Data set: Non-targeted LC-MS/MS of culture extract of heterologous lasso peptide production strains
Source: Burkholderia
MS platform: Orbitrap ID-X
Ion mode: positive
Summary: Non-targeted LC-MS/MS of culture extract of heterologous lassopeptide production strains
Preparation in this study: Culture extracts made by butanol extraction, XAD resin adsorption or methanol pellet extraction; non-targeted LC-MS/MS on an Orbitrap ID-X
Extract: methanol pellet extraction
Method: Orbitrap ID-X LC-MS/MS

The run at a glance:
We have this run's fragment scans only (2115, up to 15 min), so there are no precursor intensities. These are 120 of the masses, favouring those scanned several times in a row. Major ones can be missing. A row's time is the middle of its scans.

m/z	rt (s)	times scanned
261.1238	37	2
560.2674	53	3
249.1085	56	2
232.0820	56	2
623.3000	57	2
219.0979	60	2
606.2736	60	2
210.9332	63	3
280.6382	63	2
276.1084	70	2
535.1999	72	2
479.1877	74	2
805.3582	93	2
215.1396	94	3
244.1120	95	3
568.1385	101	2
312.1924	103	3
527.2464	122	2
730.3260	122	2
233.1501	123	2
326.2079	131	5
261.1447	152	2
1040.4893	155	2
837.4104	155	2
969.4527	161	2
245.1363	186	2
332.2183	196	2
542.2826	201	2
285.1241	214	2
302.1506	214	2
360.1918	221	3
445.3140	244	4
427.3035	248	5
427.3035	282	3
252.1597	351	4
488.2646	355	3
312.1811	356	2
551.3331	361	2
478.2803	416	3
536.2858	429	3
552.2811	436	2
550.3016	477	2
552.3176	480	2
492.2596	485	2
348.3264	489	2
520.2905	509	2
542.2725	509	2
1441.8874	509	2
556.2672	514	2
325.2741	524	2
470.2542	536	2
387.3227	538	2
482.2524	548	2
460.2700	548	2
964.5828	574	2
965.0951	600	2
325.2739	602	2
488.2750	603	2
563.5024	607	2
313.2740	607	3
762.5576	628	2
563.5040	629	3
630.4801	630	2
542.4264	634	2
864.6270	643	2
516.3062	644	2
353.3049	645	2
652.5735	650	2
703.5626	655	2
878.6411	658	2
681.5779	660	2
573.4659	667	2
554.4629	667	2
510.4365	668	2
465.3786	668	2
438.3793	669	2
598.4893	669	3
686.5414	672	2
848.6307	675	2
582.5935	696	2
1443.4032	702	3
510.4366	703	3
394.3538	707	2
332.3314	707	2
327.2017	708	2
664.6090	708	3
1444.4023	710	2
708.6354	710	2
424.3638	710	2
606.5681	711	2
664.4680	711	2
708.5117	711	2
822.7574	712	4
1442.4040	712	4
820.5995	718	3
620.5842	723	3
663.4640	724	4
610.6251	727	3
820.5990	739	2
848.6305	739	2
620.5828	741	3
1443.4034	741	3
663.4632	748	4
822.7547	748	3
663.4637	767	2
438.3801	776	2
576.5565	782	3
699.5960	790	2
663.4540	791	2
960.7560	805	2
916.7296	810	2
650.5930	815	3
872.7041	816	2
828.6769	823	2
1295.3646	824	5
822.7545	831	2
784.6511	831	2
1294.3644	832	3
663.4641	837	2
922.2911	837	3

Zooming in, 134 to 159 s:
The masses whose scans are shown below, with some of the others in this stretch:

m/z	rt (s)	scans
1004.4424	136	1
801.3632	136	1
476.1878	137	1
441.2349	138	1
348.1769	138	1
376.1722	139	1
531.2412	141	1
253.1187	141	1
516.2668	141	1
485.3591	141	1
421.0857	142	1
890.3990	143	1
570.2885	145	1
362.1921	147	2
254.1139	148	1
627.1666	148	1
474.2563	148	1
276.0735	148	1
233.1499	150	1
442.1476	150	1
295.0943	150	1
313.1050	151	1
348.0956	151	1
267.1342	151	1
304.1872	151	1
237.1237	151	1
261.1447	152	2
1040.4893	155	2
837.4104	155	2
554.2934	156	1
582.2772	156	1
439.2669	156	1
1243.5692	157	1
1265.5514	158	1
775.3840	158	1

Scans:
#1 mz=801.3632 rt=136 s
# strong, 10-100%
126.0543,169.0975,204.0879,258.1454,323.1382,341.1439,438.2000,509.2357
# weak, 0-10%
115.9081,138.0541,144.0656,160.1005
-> Fragments with one fitting formula: 169.0975 C8H13N2O2+, 144.0656 C6H10NO3+.

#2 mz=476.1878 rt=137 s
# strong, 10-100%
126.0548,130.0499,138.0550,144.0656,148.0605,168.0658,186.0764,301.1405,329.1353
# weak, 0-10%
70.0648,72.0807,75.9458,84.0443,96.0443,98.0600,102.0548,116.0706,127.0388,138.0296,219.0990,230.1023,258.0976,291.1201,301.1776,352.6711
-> Neutral formula C19H29N3O11 ([M+H]+); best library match (anNAM)-Ae, SMILES CC(=O)NC1C2OCC(O2)C(O)C1OC(C)C(=O)NC(C)C(=O)NC(CCC(=O)O)C(=O)O. (Organic acids and derivatives / Carboxylic acids and derivatives).
Annotated peaks: 98.0600 = C5H8NO+ | 102.0548 = C4H8NO2+ | 116.0706 = C5H10NO2+ | 126.0548 = C6H8NO2+ | 130.0499 = C5H8NO3+ | 138.0550 = C7H8NO2+ | 144.0656 = C6H10NO3+ | 148.0605 = C5H10NO4+ | 168.0658 = C8H10NO3+ | 186.0764 = C8H12NO4+ | 230.1023 = C10H16NO5+ | 258.0976 = C11H16NO6+ | 329.1353 = C14H21N2O7+ (C5H9NO4 lost)

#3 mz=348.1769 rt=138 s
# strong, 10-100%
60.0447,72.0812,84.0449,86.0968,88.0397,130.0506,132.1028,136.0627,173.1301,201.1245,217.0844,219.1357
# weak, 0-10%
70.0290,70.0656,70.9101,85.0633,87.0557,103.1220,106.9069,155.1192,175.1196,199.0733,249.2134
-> Ion C14H26N3O7+, likely [M+H]+ of C14H25N3O7; structure open. Confidence 0.92.
Annotated peaks: 60.0447 = C2H6NO+ | 70.0290 = C3H4NO+ | 70.0656 = C4H8N+ | 72.0812 = C4H10N+ | 84.0449 = C4H6NO+ | 86.0968 = C5H12N+ | 87.0557 = C3H7N2O+ | 88.0397 = C3H6NO2+ | 103.1220 = C5H15N2+ | 130.0506 = C5H8NO3+ | 132.1028 = C6H14NO2+ | 136.0627 = C7H8N2O+• | 217.0844 = C11H11N3O2+• | 219.1357 = C12H17N3O+•

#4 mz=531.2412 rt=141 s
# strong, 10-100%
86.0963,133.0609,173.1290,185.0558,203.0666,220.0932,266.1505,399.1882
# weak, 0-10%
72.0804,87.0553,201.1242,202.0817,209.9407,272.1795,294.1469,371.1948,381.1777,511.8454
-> Fragments with one fitting formula: 87.0553 C3H7N2O+, 86.0963 C5H12N+. Ranked ion formulas (unconfirmed): C21H35N6O10+, score 0.10.

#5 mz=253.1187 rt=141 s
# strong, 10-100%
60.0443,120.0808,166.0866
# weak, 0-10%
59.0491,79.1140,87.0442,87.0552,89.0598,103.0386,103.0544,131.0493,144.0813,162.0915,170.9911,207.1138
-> Tentative: Ser-phe (C12H16N2O4, [M+H]+), NC(CO)C(=O)NC(Cc1ccccc1)C(=O)O, or a close isomer. Class: Organic acids and derivatives > Carboxylic acids and derivatives.
Annotated peaks: 60.0443 = C2H6NO+ (C10H11NO3 lost) | 87.0552 = C3H7N2O+ (C9H10O3 lost) | 120.0808 = C8H10N+ (C4H7NO4 lost) | 131.0493 = C9H7O+ (C3H10N2O3 lost) | 144.0813 = C10H10N+ (C2H7NO4 lost) | 162.0915 = C10H12NO+ (C2H5NO3 lost) | 166.0866 = C9H12NO2+ (C3H5NO2 lost)

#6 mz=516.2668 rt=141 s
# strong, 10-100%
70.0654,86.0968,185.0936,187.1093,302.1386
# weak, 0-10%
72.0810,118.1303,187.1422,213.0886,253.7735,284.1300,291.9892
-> Fragments with one fitting formula: 86.0968 C5H12N+, 70.0654 C4H8N+.

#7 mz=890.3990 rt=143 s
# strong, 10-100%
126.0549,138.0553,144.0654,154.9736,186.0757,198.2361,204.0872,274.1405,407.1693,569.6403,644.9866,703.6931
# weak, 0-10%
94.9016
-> Fragments with one fitting formula: 144.0654 C6H10NO3+, 138.0553 C7H8NO2+, 126.0549 C6H8NO2+.

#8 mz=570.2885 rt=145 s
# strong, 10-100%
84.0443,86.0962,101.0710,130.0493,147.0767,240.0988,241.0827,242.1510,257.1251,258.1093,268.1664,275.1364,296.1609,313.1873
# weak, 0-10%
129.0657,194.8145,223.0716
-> Ion formula probably C24H40N7O9+. Confidence 0.61.
Annotated peaks: 84.0443 = C4H6NO+ | 86.0962 = C5H12N+ | 101.0710 = C4H9N2O+ | 129.0657 = C5H9N2O2+ | 130.0493 = C5H8NO3+ | 147.0767 = C5H11N2O3+ | 240.0988 = C11H10N7+ | 257.1251 = C10H17N4O4+ | 313.1873 = C14H25N4O4+

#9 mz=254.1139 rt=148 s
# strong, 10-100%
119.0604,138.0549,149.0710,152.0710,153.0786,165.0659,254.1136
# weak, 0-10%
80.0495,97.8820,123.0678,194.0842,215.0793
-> Ion formula C11H16N3O4+; adduct and structure open. Confidence 0.96. Class: Pyridines and derivatives.
Annotated peaks: 80.0495 = C5H6N+ (C6H10N2O4 lost) | 119.0604 = C7H7N2+ (C4H9NO4 lost) | 138.0549 = C7H8NO2+ (C4H8N2O2 lost) | 149.0710 = C8H9N2O+ (C3H7NO3 lost) | 152.0710 = C8H10NO2+ (C3H6N2O2 lost) | 153.0786 = C8H11NO2+• | 165.0659 = C8H9N2O2+ (C3H7NO2 lost) | 254.1136 = C11H16N3O4+ (precursor)

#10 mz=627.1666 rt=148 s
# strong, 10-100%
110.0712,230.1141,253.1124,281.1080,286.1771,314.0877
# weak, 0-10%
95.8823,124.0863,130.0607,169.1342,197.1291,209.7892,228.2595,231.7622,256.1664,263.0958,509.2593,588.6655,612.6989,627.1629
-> The ion at 314.0877 would be the monomer if this is a proton-bound dimer. Fragments with one fitting formula: 124.0863 C6H10N3+, 110.0712 C5H8N3+.

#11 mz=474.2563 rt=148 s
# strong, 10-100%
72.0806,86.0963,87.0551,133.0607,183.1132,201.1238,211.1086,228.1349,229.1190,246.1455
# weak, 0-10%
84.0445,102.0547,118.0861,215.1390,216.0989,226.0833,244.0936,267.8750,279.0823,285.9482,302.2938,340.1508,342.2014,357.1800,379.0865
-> Ion formula C20H36N5O8+; adduct and structure open. Confidence 1.00.
Annotated peaks: 72.0806 = C4H10N+ | 84.0445 = C4H6NO+ | 86.0963 = C5H12N+ | 87.0551 = C3H7N2O+ | 102.0547 = C4H8NO2+ | 133.0607 = C4H9N2O3+ | 183.1132 = C9H15N2O2+ | 201.1238 = C9H17N2O3+ | 215.1390 = C10H19N2O3+ | 228.1349 = C10H18N3O3+ | 229.1190 = C10H17N2O4+ | 244.0936 = C9H14N3O5+ | 246.1455 = C10H20N3O4+ | 342.2014 = C16H28N3O5+ (C4H8N2O3 lost)

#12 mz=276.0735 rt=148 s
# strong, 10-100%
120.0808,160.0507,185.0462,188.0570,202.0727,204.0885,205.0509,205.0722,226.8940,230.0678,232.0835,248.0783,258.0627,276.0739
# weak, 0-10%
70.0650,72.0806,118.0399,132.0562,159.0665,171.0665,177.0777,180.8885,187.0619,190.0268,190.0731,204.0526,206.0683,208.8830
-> Ion C11H10N5O4+, likely [M+H]+ of C11H9N5O4; structure open. Confidence 0.84.
Annotated peaks: 118.0399 = C6H4N3+ (C5H6N2O4 lost) | 120.0808 = C8H10N+ (C3N4O4 lost) | 132.0562 = C7H6N3+ (C4H4N2O4 lost) | 159.0665 = C8H7N4+ (C3H3NO4 lost) | 160.0507 = C8H6N3O+ (C3H4N2O3 lost) | 171.0665 = C9H7N4+ (C2H3NO4 lost) | 177.0777 = C8H9N4O+ (C3HNO3 lost) | 185.0462 = C9H5N4O+ (C2H5NO3 lost) | 187.0619 = C9H7N4O+ (C2H3NO3 lost) | 188.0570 = C8H6N5O+ (C3H4O3 lost) | 190.0731 = C8H8N5O+ (C3H2O3 lost) | 202.0727 = C9H8N5O+ (C2H2O3 lost) | 204.0885 = C9H10N5O+ (C2O3 lost) | 205.0722 = C9H9N4O2+ (C2HNO2 lost) | 230.0678 = C10H8N5O2+ (CH2O2 lost) | 232.0835 = C10H10N5O2+ (CO2 lost) | 248.0783 = C10H10N5O3+ (CO lost) | 258.0627 = C11H8N5O3+ (H2O lost) | 276.0739 = C11H10N5O4+ (precursor)

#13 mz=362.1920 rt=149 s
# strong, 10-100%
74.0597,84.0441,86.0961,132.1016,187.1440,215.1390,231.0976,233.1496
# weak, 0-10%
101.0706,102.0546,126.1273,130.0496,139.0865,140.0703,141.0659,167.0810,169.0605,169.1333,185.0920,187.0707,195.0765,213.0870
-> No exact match. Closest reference: gamma-Glu-Thr-Gly, CC(O)C(NC(=O)CCC(N)C(=O)O)C(=O)NCC(=O)O ([M+H]+ 306.1296), shifted by +56.0626 (+C4H8). 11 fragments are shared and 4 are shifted. Formula C15H27N3O7, [M+H]+. The link is tentative.
Annotated peaks: 74.0597 = C3H8NO+ | 84.0441 = C4H6NO+ | 102.0546 = C4H8NO2+ | 130.0496 = C5H8NO3+ | 132.1016 = C6H14NO2+ | 140.0703 = C7H10NO2+ | 141.0659 = C6H9N2O2+ | 169.0605 = C7H9N2O3+ (C8H19NO4 lost) | 169.1333 = C9H17N2O+ (C6H11NO6 lost) | 185.0920 = C8H13N2O3+ (C7H15NO4 lost) | 187.0707 = C7H11N2O4+ (C8H17NO3 lost) | 213.0870 = C9H13N2O4+ (C6H15NO3 lost) | 215.1390 = C10H19N2O3+ (C5H9NO4 lost) | 231.0976 = C9H15N2O5+ (C6H13NO2 lost) | 233.1496 = C10H21N2O4+ (C5H7NO3 lost)

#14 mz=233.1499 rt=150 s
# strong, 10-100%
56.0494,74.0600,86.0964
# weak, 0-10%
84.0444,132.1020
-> Ion formula C10H21N2O4+; adduct and structure open. Confidence 1.00. Class: Carboxylic acids and derivatives.
Annotated peaks: 56.0494 = C3H6N+ (C7H15NO4 lost) | 74.0600 = C3H8NO+ (C7H13NO3 lost) | 84.0444 = C4H6NO+ (C6H15NO3 lost) | 86.0964 = C5H12N+ (C5H9NO4 lost) | 132.1020 = C6H14NO2+ (C4H7NO2 lost)

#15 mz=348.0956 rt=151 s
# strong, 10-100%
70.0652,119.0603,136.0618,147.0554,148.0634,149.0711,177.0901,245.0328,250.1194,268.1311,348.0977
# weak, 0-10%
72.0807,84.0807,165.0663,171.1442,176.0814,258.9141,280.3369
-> Fragments with one fitting formula: 136.0618 C5H6N5+, 119.0603 C7H7N2+, 72.0807 C4H10N+, 70.0652 C4H8N+. Ranked ion formulas (unconfirmed): C14H14N5O6+, score 0.11.

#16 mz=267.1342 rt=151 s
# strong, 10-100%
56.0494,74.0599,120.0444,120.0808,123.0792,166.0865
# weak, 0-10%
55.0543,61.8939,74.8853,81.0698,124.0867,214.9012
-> Likely H-Thr-Phe-OH, CC(O)C(N)C(=O)NC(Cc1ccccc1)C(=O)O or a close isomer (C13H18N2O4, [M+H]+). Confidence 0.90. Class: Carboxylic acids and derivatives.
Annotated peaks: 56.0494 = C3H6N+ | 74.0599 = C3H8NO+ (C10H11NO3 lost) | 81.0698 = C6H9+ (C7H10N2O4 lost) | 120.0444 = C7H6NO+ (C6H13NO3 lost) | 120.0808 = C8H10N+ (C5H9NO4 lost) | 166.0865 = C9H12NO2+ (C4H7NO2 lost)

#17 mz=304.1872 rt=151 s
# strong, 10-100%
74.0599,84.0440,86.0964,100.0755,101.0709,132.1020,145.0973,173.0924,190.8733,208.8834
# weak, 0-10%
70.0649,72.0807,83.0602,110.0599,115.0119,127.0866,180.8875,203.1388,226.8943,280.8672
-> Ion C13H26N3O5+, likely [M+H]+ of C13H25N3O5; structure open. Confidence 0.86.
Annotated peaks: 70.0649 = C4H8N+ | 72.0807 = C4H10N+ | 74.0599 = C3H8NO+ | 83.0602 = C4H7N2+ | 84.0440 = C4H6NO+ | 86.0964 = C5H12N+ | 100.0755 = C5H10NO+ | 101.0709 = C4H9N2O+ | 110.0599 = C6H8NO+ (C7H18N2O4 lost) | 127.0866 = C6H11N2O+ (C7H15NO4 lost) | 132.1020 = C6H14NO2+ (C7H12N2O3 lost) | 145.0973 = C6H13N2O2+ (C7H13NO3 lost) | 173.0924 = C7H13N2O3+ (C6H13NO2 lost) | 203.1388 = C9H19N2O3+ (C4H7NO2 lost)
Chance of each structure for C13H25N3O5 [M+H]+: Thr-Ala-Leu, CC(C)CC(NC(=O)C(C)NC(=O)C(N)C(C)O)C(=O)O: 0.10 | Thr-Ala-Ile, CCC(C)C(NC(=O)C(C)NC(=O)C(N)C(C)O)C(=O)O: 0.10 | none of these: 0.80

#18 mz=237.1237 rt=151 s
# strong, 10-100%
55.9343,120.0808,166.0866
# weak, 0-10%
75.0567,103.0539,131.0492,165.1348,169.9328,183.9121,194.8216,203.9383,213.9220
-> Ion C12H17N2O3+, likely [M+H]+ of C12H16N2O3; structure open. Confidence 0.96. Class: Carboxylic acids and derivatives.
Annotated peaks: 120.0808 = C8H10N+ (C4H7NO3 lost) | 166.0866 = C9H12NO2+ (C3H5NO lost)
Chance of each structure for C12H16N2O3 [M+H]+: 2-(ethylcarbamoylamino)-3-phenylpropanoic acid, CCNC(=O)NC(Cc1ccccc1)C(=O)O: 0.14 | Ala-phe, CC(N)C(=O)NC(Cc1ccccc1)C(=O)O: 0.11 | beta-Ala-Phe, NCCC(=O)NC(Cc1ccccc1)C(=O)O: 0.05 | none of these: 0.70

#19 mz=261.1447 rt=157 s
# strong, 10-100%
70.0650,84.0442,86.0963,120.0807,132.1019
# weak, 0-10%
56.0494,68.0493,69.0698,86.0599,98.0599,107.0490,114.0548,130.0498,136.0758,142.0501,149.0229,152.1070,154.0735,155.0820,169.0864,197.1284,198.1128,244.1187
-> Ion C11H21N2O5+, likely [M+H]+ of C11H20N2O5; structure open. Confidence 0.98. Class: Carboxylic acids and derivatives.
Annotated peaks: 70.0650 = C4H8N+ (C7H13NO5 lost) | 84.0442 = C4H6NO+ (C7H15NO4 lost) | 86.0599 = C4H8NO+ (C7H13NO4 lost) | 86.0963 = C5H12N+ (C6H9NO5 lost) | 107.0490 = C7H7O+ | 120.0807 = C8H10N+ | 130.0498 = C5H8NO3+ (C6H13NO2 lost) | 132.1019 = C6H14NO2+ (C5H7NO3 lost) | 136.0758 = C8H10NO+ | 198.1128 = C10H16NO3+ (CH5NO2 lost)
Chance of each structure for C11H20N2O5 [M+H]+: Glu-Leu, CC(C)CC(NC(=O)C(N)CCC(=O)O)C(=O)O: 0.24 | glutamylisoleucine, CCC(C)C(NC(=O)C(N)CCC(=O)O)C(=O)O: 0.06 | none of these: 0.70

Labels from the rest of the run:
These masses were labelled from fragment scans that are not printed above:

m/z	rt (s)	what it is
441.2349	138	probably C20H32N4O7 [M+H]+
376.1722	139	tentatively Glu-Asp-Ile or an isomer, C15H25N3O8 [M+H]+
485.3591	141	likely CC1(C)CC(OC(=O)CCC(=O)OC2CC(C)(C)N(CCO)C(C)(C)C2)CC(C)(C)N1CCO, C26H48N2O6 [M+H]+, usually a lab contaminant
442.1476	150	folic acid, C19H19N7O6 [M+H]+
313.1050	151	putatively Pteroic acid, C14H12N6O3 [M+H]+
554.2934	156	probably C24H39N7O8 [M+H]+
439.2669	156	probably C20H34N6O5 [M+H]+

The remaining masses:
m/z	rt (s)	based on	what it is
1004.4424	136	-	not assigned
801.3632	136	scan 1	not assigned
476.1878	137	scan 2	putatively (anNAM)-Ae, C19H29N3O11 [M+H]+
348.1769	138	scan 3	probably C14H25N3O7 [M+H]+
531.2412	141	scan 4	not assigned
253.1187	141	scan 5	tentatively Ser-phe or an isomer, C12H16N2O4 [M+H]+
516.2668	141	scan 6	not assigned
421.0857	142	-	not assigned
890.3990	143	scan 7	not assigned
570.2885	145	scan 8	tentatively C24H40N7O9+
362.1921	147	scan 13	probably C15H27N3O7 [M+H]+
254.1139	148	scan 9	C11H16N3O4+
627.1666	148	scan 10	not assigned
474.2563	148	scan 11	C20H36N5O8+
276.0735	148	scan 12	probably C11H9N5O4 [M+H]+
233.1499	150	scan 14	C10H21N2O4+
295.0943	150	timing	probably [M+H-H2O]+ of the molecule that gives 313.1050 (putatively Pteroic acid)
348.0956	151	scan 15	not assigned
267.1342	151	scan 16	likely H-Thr-Phe-OH or an isomer, C13H18N2O4 [M+H]+
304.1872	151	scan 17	probably C13H25N3O5 [M+H]+
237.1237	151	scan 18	probably C12H16N2O3 [M+H]+
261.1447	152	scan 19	probably C11H20N2O5 [M+H]+
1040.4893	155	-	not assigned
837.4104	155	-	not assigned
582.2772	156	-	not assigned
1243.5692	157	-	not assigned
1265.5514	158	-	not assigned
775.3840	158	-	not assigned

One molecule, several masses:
- At 151 s, 2 masses probably come from one molecule, putatively Pteroic acid (C14H12N6O3): 313.1050 [M+H]+ and 295.0943 [M+H-H2O]+.